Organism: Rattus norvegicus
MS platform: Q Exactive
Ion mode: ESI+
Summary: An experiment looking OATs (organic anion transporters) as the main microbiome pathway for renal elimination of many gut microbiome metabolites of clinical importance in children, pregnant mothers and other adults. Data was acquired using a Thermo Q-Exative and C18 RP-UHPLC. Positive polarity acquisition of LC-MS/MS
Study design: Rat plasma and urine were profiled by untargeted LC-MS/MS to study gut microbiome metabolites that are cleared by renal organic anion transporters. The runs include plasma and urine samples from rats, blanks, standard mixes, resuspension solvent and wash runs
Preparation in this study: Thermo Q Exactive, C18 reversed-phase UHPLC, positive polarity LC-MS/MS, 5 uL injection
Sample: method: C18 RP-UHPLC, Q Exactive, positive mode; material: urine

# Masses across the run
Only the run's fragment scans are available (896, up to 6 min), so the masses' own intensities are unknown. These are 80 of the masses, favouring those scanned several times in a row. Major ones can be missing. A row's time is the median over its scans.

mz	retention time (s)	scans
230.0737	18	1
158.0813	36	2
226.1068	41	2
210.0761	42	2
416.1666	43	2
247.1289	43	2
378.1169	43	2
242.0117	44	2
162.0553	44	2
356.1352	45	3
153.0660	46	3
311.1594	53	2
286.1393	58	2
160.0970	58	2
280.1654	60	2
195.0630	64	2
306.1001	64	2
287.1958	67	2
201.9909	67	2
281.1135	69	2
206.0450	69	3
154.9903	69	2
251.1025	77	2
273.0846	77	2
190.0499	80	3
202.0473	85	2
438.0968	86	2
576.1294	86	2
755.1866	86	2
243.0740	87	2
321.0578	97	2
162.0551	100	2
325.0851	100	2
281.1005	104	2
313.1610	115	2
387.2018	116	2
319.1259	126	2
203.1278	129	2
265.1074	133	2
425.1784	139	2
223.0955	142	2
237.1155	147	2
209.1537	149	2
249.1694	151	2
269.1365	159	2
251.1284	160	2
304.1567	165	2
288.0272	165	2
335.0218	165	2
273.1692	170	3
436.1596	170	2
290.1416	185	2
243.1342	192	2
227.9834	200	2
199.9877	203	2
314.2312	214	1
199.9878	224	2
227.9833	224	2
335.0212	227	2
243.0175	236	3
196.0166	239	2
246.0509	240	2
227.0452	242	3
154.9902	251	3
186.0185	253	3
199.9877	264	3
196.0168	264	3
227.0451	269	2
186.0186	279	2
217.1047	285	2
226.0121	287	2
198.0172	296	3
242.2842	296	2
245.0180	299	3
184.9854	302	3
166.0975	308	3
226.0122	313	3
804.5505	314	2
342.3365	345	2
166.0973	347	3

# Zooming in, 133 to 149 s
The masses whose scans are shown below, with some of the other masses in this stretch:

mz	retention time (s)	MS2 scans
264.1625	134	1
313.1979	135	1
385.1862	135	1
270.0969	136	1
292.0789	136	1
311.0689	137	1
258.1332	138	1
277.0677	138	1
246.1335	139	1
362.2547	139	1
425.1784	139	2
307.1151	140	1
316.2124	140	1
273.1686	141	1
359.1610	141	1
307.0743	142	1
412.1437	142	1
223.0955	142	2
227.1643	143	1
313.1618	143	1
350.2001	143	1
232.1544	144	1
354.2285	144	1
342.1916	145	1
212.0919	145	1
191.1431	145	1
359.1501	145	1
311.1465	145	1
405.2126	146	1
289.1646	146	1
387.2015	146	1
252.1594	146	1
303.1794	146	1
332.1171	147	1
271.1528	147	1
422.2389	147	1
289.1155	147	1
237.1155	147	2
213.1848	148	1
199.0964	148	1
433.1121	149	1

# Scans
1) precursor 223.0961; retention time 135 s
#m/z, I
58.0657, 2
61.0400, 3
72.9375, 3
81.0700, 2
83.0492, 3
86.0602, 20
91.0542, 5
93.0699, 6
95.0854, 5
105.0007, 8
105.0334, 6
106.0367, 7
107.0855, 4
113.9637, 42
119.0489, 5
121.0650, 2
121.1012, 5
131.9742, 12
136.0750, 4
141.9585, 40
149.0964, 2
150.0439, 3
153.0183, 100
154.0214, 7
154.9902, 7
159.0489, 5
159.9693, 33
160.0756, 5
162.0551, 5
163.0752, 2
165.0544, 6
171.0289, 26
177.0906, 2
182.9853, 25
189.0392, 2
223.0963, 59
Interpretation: Ion formula probably C12H15O4+. The call may need more than this one scan. Some main peaks are unassigned, so the spectrum may be mixed.

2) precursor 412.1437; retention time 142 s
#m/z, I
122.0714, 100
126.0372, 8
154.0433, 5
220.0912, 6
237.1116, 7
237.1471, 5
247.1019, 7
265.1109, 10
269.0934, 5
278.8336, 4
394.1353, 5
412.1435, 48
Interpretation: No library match. Ranked ion formulas (unconfirmed): C20H22N5O3S+ 0.47. Fragments with one fitting formula: 122.0714 C6H8N3+.

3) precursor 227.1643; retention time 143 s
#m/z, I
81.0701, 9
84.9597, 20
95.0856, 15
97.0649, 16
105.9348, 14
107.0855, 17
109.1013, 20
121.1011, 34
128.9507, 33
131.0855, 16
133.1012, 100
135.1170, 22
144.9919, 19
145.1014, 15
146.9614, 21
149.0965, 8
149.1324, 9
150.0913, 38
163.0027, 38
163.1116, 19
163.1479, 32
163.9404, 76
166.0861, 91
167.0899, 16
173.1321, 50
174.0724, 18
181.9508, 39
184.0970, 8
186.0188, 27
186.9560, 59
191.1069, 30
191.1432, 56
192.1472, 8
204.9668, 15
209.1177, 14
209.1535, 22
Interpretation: C13H23O3+; most likely C13H22O3 as [M+H]+. No structure assigned. Some main peaks are unassigned, so the spectrum may be mixed.

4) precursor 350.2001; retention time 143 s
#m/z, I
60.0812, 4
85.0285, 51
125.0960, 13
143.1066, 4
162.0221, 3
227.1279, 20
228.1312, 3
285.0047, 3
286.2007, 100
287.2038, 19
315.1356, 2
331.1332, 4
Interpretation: Ion formula probably C16H32NO5S+.
Fragment ions:
  60.0812: C3H10N+
  85.0285: C4H5O2+
  125.0960: C8H13O+
  227.1279: C12H19O4+
  286.2007: C15H28NO4+ (CH4OS lost)

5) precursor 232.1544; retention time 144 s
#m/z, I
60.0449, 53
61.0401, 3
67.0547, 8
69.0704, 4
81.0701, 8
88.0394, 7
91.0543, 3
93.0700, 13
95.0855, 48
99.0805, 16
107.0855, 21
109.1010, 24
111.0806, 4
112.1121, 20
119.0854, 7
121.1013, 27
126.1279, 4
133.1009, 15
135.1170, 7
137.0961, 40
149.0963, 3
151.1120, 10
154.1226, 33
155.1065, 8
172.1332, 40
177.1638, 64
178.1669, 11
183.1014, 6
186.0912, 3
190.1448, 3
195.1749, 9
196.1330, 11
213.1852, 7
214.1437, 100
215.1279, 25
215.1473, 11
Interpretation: The ion is C11H22NO4+.
Fragment ions:
  60.0449: C2H6NO+ (C9H16O3 lost)
  67.0547: C5H7+ (C6H15NO4 lost)
  81.0701: C6H9+ (C5H13NO4 lost)
  88.0394: C3H6NO2+ (C8H16O2 lost)
  93.0700: C7H9+
  95.0855: C7H11+ (C4H11NO4 lost)
  99.0805: C6H11O+ (C5H11NO3 lost)
  107.0855: C8H11+
  109.1010: C8H13+ (C3H9NO4 lost)
  112.1121: C7H14N+ (C4H8O4 lost)
  119.0854: C9H11+
  121.1013: C9H13+
  133.1009: C10H13+
  135.1170: C10H15+
  137.0961: C9H13O+
  151.1120: C10H15O+
  154.1226: C9H16NO+ (C2H6O3 lost)
  155.1065: C9H15O2+ (C2H7NO2 lost)
  172.1332: C9H18NO2+ (C2H4O2 lost)
  183.1014: C10H15O3+
  196.1330: C11H18NO2+ (2 H2O lost)
  214.1437: C11H20NO3+ (H2O lost)
  215.1279: C11H19O4+ (NH3 lost)

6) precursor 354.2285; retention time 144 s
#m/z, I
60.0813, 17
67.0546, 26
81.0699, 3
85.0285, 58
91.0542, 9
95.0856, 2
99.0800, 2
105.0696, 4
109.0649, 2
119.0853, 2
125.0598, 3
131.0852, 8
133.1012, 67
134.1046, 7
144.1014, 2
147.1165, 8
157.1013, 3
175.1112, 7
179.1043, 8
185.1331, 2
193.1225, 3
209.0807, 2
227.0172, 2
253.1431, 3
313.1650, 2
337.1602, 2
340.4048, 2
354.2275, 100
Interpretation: acylcarnitine; CAR 12:3;O; C19H31NO5; [M+H]+.
Fragment ions:
  60.0813: C3H10N+
  67.0546: C5H7+
  81.0699: C6H9+
  85.0285: C4H5O2+
  91.0542: C7H7+
  105.0696: C8H9+
  131.0852: C10H11+
  133.1012: C10H13+
  147.1165: C11H15+
  175.1112: C12H15O+ (C7H17NO4 lost)
  193.1225: C12H17O2+ (C7H15NO3 lost)
  253.1431: C14H21O4+ (C5H11NO lost)
  354.2275: C19H32NO5+ precursor

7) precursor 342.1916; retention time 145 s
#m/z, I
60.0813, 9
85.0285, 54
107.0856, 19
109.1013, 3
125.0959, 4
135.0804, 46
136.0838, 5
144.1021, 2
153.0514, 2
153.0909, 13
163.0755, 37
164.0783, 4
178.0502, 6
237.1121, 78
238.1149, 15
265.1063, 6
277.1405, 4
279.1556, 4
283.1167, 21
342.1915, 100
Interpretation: [M+H]+ of CAR 10:3;O2, C17H27NO6 (rule-based lipid annotation).
Fragment ions:
  60.0813: C3H10N+
  85.0285: C4H5O2+
  107.0856: C8H11+
  109.1013: C8H13+
  125.0959: C8H13O+
  135.0804: C9H11O+
  153.0909: C9H13O2+ (C8H15NO4 lost)
  163.0755: C10H11O2+ (C7H17NO4 lost)
  178.0502: C9H8NO3+
  237.1121: C13H17O4+ (C4H11NO2 lost)
  265.1063: C14H17O5+
  283.1167: C14H19O6+ (C3H9N lost)
  342.1915: C17H28NO6+ precursor

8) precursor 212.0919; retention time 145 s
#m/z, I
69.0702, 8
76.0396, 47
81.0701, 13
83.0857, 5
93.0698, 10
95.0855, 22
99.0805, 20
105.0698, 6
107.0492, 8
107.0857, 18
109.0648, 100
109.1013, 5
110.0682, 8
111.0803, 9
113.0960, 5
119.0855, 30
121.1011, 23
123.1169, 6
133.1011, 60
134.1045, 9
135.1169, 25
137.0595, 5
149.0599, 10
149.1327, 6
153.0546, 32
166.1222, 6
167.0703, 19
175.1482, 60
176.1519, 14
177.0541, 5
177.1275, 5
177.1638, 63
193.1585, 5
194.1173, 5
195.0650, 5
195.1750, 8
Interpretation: C10H14NO4+; most likely C10H13NO4 as [M+H]+. No structure assigned.
Fragment ions:
  69.0702: C5H9+ (C5H5NO4 lost)
  76.0396: C2H6NO2+ (C8H8O2 lost)
  81.0701: C6H9+ (C4H5NO4 lost)
  83.0857: C6H11+ (C4H3NO4 lost)
  93.0698: C7H9+ (C3H5NO4 lost)
  95.0855: C7H11+ (C3H3NO4 lost)
  99.0805: C6H11O+ (C4H3NO3 lost)
  105.0698: C8H9+ (C2H5NO4 lost)
  107.0492: C7H7O+ (C3H7NO3 lost)
  107.0857: C8H11+ (C2H3NO4 lost)
  109.0648: C7H9O+ (C3H5NO3 lost)
  109.1013: C8H13+ (C2HNO4 lost)
  111.0803: C7H11O+ (C3H3NO3 lost)
  113.0960: C7H13O+ (C3HNO3 lost)
  119.0855: C9H11+ (CH3NO4 lost)
  121.1011: C9H13+ (CHNO4 lost)
  137.0595: C8H9O2+ (C2H5NO2 lost)
  149.0599: C9H9O2+ (CH5NO2 lost)
  153.0546: C8H9O3+ (C2H5NO lost)
  167.0703: C9H11O3+ (CH3NO lost)
  177.0541: C10H9O3+ (H2O + NH3 lost)
  195.0650: C10H11O4+ (NH3 lost)

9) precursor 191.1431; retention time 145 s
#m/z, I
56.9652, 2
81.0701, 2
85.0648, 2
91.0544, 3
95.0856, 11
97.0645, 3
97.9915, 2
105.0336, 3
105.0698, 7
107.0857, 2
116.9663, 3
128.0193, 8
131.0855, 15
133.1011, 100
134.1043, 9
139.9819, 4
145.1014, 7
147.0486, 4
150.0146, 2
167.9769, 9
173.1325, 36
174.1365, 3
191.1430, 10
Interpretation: Elutes with scan 3, and the two masses fit one molecule, C13H22O3, as [M+H]+ there and [M+H-2H2O]+ here. That would make the ion C13H19O+.
Fragment ions:
  95.0856: C7H11+ (C6H8O lost)
  105.0698: C8H9+ (C5H10O lost)
  131.0855: C10H11+ (C3H8O lost)
  133.1011: C10H13+ (C3H6O lost)
  145.1014: C11H13+ (C2H6O lost)
  173.1325: C13H17+ (H2O lost)
  191.1430: C13H19O+ precursor

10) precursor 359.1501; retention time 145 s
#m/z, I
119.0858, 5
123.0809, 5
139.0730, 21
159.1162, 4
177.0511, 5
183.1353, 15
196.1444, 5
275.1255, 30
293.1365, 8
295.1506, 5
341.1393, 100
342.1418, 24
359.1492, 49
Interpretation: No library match. Ranked ion formulas (unconfirmed): C15H28NaO6S+ 0.72. The first would be C15H28O6S as [M+Na]+. Assuming C15H28NaO6S+: fragment formulas: 341.1393 C15H26NaO5S+, 295.1506 C14H24NaO5+, 183.1353 C9H20NaO2+, 159.1162 C12H15+, 139.0730 C6H12NaO2+, 123.0809 C8H11O+, 119.0858 C9H11+. Mass differences fit H2O to 341.1393.

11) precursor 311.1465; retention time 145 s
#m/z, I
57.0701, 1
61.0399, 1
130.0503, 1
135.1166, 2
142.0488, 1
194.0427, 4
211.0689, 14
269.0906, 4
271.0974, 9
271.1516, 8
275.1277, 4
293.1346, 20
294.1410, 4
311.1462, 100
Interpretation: C14H24NaO6+; most likely C14H24O6 as [M+Na]+. No structure assigned.

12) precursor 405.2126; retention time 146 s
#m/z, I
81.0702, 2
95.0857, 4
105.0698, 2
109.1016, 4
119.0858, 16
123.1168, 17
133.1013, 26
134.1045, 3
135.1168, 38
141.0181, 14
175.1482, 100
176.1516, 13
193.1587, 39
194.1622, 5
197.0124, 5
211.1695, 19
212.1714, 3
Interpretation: C19H33O9+; most likely C19H32O9 as [M+H]+. No structure assigned.
Fragment ions:
  95.0857: C7H11+
  109.1016: C8H13+
  119.0858: C9H11+
  123.1168: C9H15+
  133.1013: C10H13+
  135.1168: C10H15+
  141.0181: C6H5O4+
  175.1482: C13H19+
  193.1587: C13H21O+
  211.1695: C13H23O2+ (C6H10O7 lost)

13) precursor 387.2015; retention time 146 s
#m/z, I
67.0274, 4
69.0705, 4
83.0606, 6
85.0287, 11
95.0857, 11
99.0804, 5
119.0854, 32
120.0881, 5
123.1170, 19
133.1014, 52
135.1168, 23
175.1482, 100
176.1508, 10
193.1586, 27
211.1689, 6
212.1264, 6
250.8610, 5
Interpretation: Elutes with scan 12, and together they fit one molecule, C19H32O9, as [M+H]+ there and [M+H-H2O]+ here. That would make the ion C19H31O8+.
Fragment ions:
  69.0705: C5H9+
  85.0287: C4H5O2+
  95.0857: C7H11+
  99.0804: C6H11O+
  119.0854: C9H11+
  123.1170: C9H15+
  133.1014: C10H13+
  135.1168: C10H15+
  175.1482: C13H19+
  193.1586: C13H21O+ (C6H10O7 lost)
  211.1689: C13H23O2+ (C6H8O6 lost)

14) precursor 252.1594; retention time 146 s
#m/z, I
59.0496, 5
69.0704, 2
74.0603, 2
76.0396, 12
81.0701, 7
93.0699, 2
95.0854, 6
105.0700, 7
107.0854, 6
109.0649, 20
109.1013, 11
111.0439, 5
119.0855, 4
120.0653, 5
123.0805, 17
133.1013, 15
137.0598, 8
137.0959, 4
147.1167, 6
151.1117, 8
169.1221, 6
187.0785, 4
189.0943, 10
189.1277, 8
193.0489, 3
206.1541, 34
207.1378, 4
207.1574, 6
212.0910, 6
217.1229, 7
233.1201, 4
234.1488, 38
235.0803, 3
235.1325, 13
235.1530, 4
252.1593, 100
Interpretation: The ion is C14H22NO3+.
Fragment ions:
  59.0496: C3H7O+ (C11H15NO2 lost)
  69.0704: C5H9+ (C9H13NO3 lost)
  74.0603: C3H8NO+ (C11H14O2 lost)
  76.0396: C2H6NO2+ (C12H16O lost)
  81.0701: C6H9+ (C8H13NO3 lost)
  93.0699: C7H9+ (C7H13NO3 lost)
  95.0854: C7H11+ (C7H11NO3 lost)
  105.0700: C8H9+ (C6H13NO3 lost)
  107.0854: C8H11+ (C6H11NO3 lost)
  109.0649: C7H9O+ (C7H13NO2 lost)
  109.1013: C8H13+ (C6H9NO3 lost)
  111.0439: C6H7O2+ (C8H15NO lost)
  119.0855: C9H11+ (C5H11NO3 lost)
  120.0653: C4H10NO3+ (C10H12 lost)
  123.0805: C8H11O+ (C6H11NO2 lost)
  133.1013: C10H13+ (C4H9NO3 lost)
  137.0598: C8H9O2+ (C6H13NO lost)
  137.0959: C9H13O+ (C5H9NO2 lost)
  147.1167: C11H15+ (C3H7NO3 lost)
  151.1117: C10H15O+ (C4H7NO2 lost)
  169.1221: C10H17O2+ (C4H5NO lost)
  189.1277: C13H17O+ (CH5NO2 lost)
  206.1541: C13H20NO+ (CH2O2 lost)
  207.1378: C13H19O2+ (CH3NO lost)
  217.1229: C14H17O2+ (H2O + NH3 lost)
  234.1488: C14H20NO2+ (H2O lost)
  235.1325: C14H19O3+ (NH3 lost)
  252.1593: C14H22NO3+ precursor

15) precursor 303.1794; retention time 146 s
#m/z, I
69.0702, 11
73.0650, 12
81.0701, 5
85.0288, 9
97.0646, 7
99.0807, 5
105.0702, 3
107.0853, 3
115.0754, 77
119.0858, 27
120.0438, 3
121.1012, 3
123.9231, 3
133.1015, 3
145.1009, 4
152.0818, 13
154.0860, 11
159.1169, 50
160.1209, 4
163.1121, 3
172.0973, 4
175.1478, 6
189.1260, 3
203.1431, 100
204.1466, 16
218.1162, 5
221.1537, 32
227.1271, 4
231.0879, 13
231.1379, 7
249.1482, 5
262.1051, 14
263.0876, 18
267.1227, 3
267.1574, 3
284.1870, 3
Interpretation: C15H27O6+; most likely C15H26O6 as [M+H]+. No structure assigned.
Fragment ions:
  69.0702: C5H9+
  73.0650: C4H9O+
  81.0701: C6H9+
  85.0288: C4H5O2+
  97.0646: C6H9O+
  99.0807: C6H11O+
  115.0754: C6H11O2+ (C9H16O4 lost)
  119.0858: C9H11+
  159.1169: C12H15+
  175.1478: C13H19+
  203.1431: C14H19O+
  221.1537: C14H21O2+
  227.1271: C12H19O4+ (C3H8O2 lost)
  231.1379: C15H19O2+
  249.1482: C15H21O3+ (3 H2O lost)

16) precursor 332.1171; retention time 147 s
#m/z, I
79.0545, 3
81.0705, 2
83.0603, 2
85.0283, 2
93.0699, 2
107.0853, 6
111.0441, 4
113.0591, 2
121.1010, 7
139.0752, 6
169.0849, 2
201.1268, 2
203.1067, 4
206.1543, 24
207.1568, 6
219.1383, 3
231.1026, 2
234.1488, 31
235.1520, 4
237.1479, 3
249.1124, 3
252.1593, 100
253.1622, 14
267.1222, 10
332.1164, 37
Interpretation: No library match. Ranked ion formulas (unconfirmed): C14H22NO6S+ 0.11. Mass differences fit SO3 to 252.1593. Fragments with one fitting formula: 121.1010 C9H13+, 107.0853 C8H11+.

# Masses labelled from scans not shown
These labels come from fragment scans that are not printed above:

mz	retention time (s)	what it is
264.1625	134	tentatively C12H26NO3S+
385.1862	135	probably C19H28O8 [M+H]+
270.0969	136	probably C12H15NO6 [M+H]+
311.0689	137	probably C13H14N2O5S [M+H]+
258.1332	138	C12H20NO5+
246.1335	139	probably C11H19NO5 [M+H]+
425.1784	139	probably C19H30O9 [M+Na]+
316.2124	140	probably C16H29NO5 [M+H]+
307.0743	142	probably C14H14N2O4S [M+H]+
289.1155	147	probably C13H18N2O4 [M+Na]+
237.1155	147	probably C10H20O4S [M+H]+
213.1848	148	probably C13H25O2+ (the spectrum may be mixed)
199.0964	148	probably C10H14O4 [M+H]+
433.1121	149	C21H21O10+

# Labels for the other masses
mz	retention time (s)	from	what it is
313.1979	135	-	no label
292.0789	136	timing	probably [M+Na]+ of the molecule that gives 270.0969 (C12H15NO6)
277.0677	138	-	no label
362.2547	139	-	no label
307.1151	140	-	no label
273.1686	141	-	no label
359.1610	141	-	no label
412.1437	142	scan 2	no label
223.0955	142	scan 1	tentatively C12H15O4+ (the spectrum may be mixed)
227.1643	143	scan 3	probably C13H22O3 [M+H]+ (the spectrum may be mixed)
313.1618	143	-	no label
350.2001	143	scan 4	tentatively C16H32NO5S+
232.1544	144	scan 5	C11H22NO4+
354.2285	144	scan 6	CAR 12:3;O, C19H31NO5 [M+H]+
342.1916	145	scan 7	CAR 10:3;O2, C17H27NO6 [M+H]+
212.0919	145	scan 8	probably C10H13NO4 [M+H]+
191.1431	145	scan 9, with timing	probably [M+H-2H2O]+ of the molecule that gives 227.1643 (C13H22O3)
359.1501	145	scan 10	no label
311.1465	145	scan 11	probably C14H24O6 [M+Na]+
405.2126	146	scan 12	probably C19H32O9 [M+H]+
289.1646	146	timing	probably [M+H]+ of the molecule that gives 311.1465 (C14H24O6)
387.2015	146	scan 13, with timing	probably [M+H-H2O]+ of the molecule that gives 405.2126 (C19H32O9)
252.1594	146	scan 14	C14H22NO3+
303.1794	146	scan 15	probably C15H26O6 [M+H]+
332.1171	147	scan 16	no label
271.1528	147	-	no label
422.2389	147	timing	probably [M+NH4]+ of the molecule that gives 405.2126 (C19H32O9)

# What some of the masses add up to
- At 136 s, 2 masses probably come from one molecule, C12H15NO6: 270.0969 [M+H]+ and 292.0789 [M+Na]+.
- At 143 s, 2 masses probably come from one molecule, C13H22O3: 227.1643 [M+H]+ and 191.1431 [M+H-2H2O]+.
- At 145 s, 2 masses probably come from one molecule, C14H24O6: 311.1465 [M+Na]+ and 289.1646 [M+H]+.
- At 146 s, 3 masses probably come from one molecule, C19H32O9: 405.2126 [M+H]+, 422.2389 [M+NH4]+ and 387.2015 [M+H-H2O]+.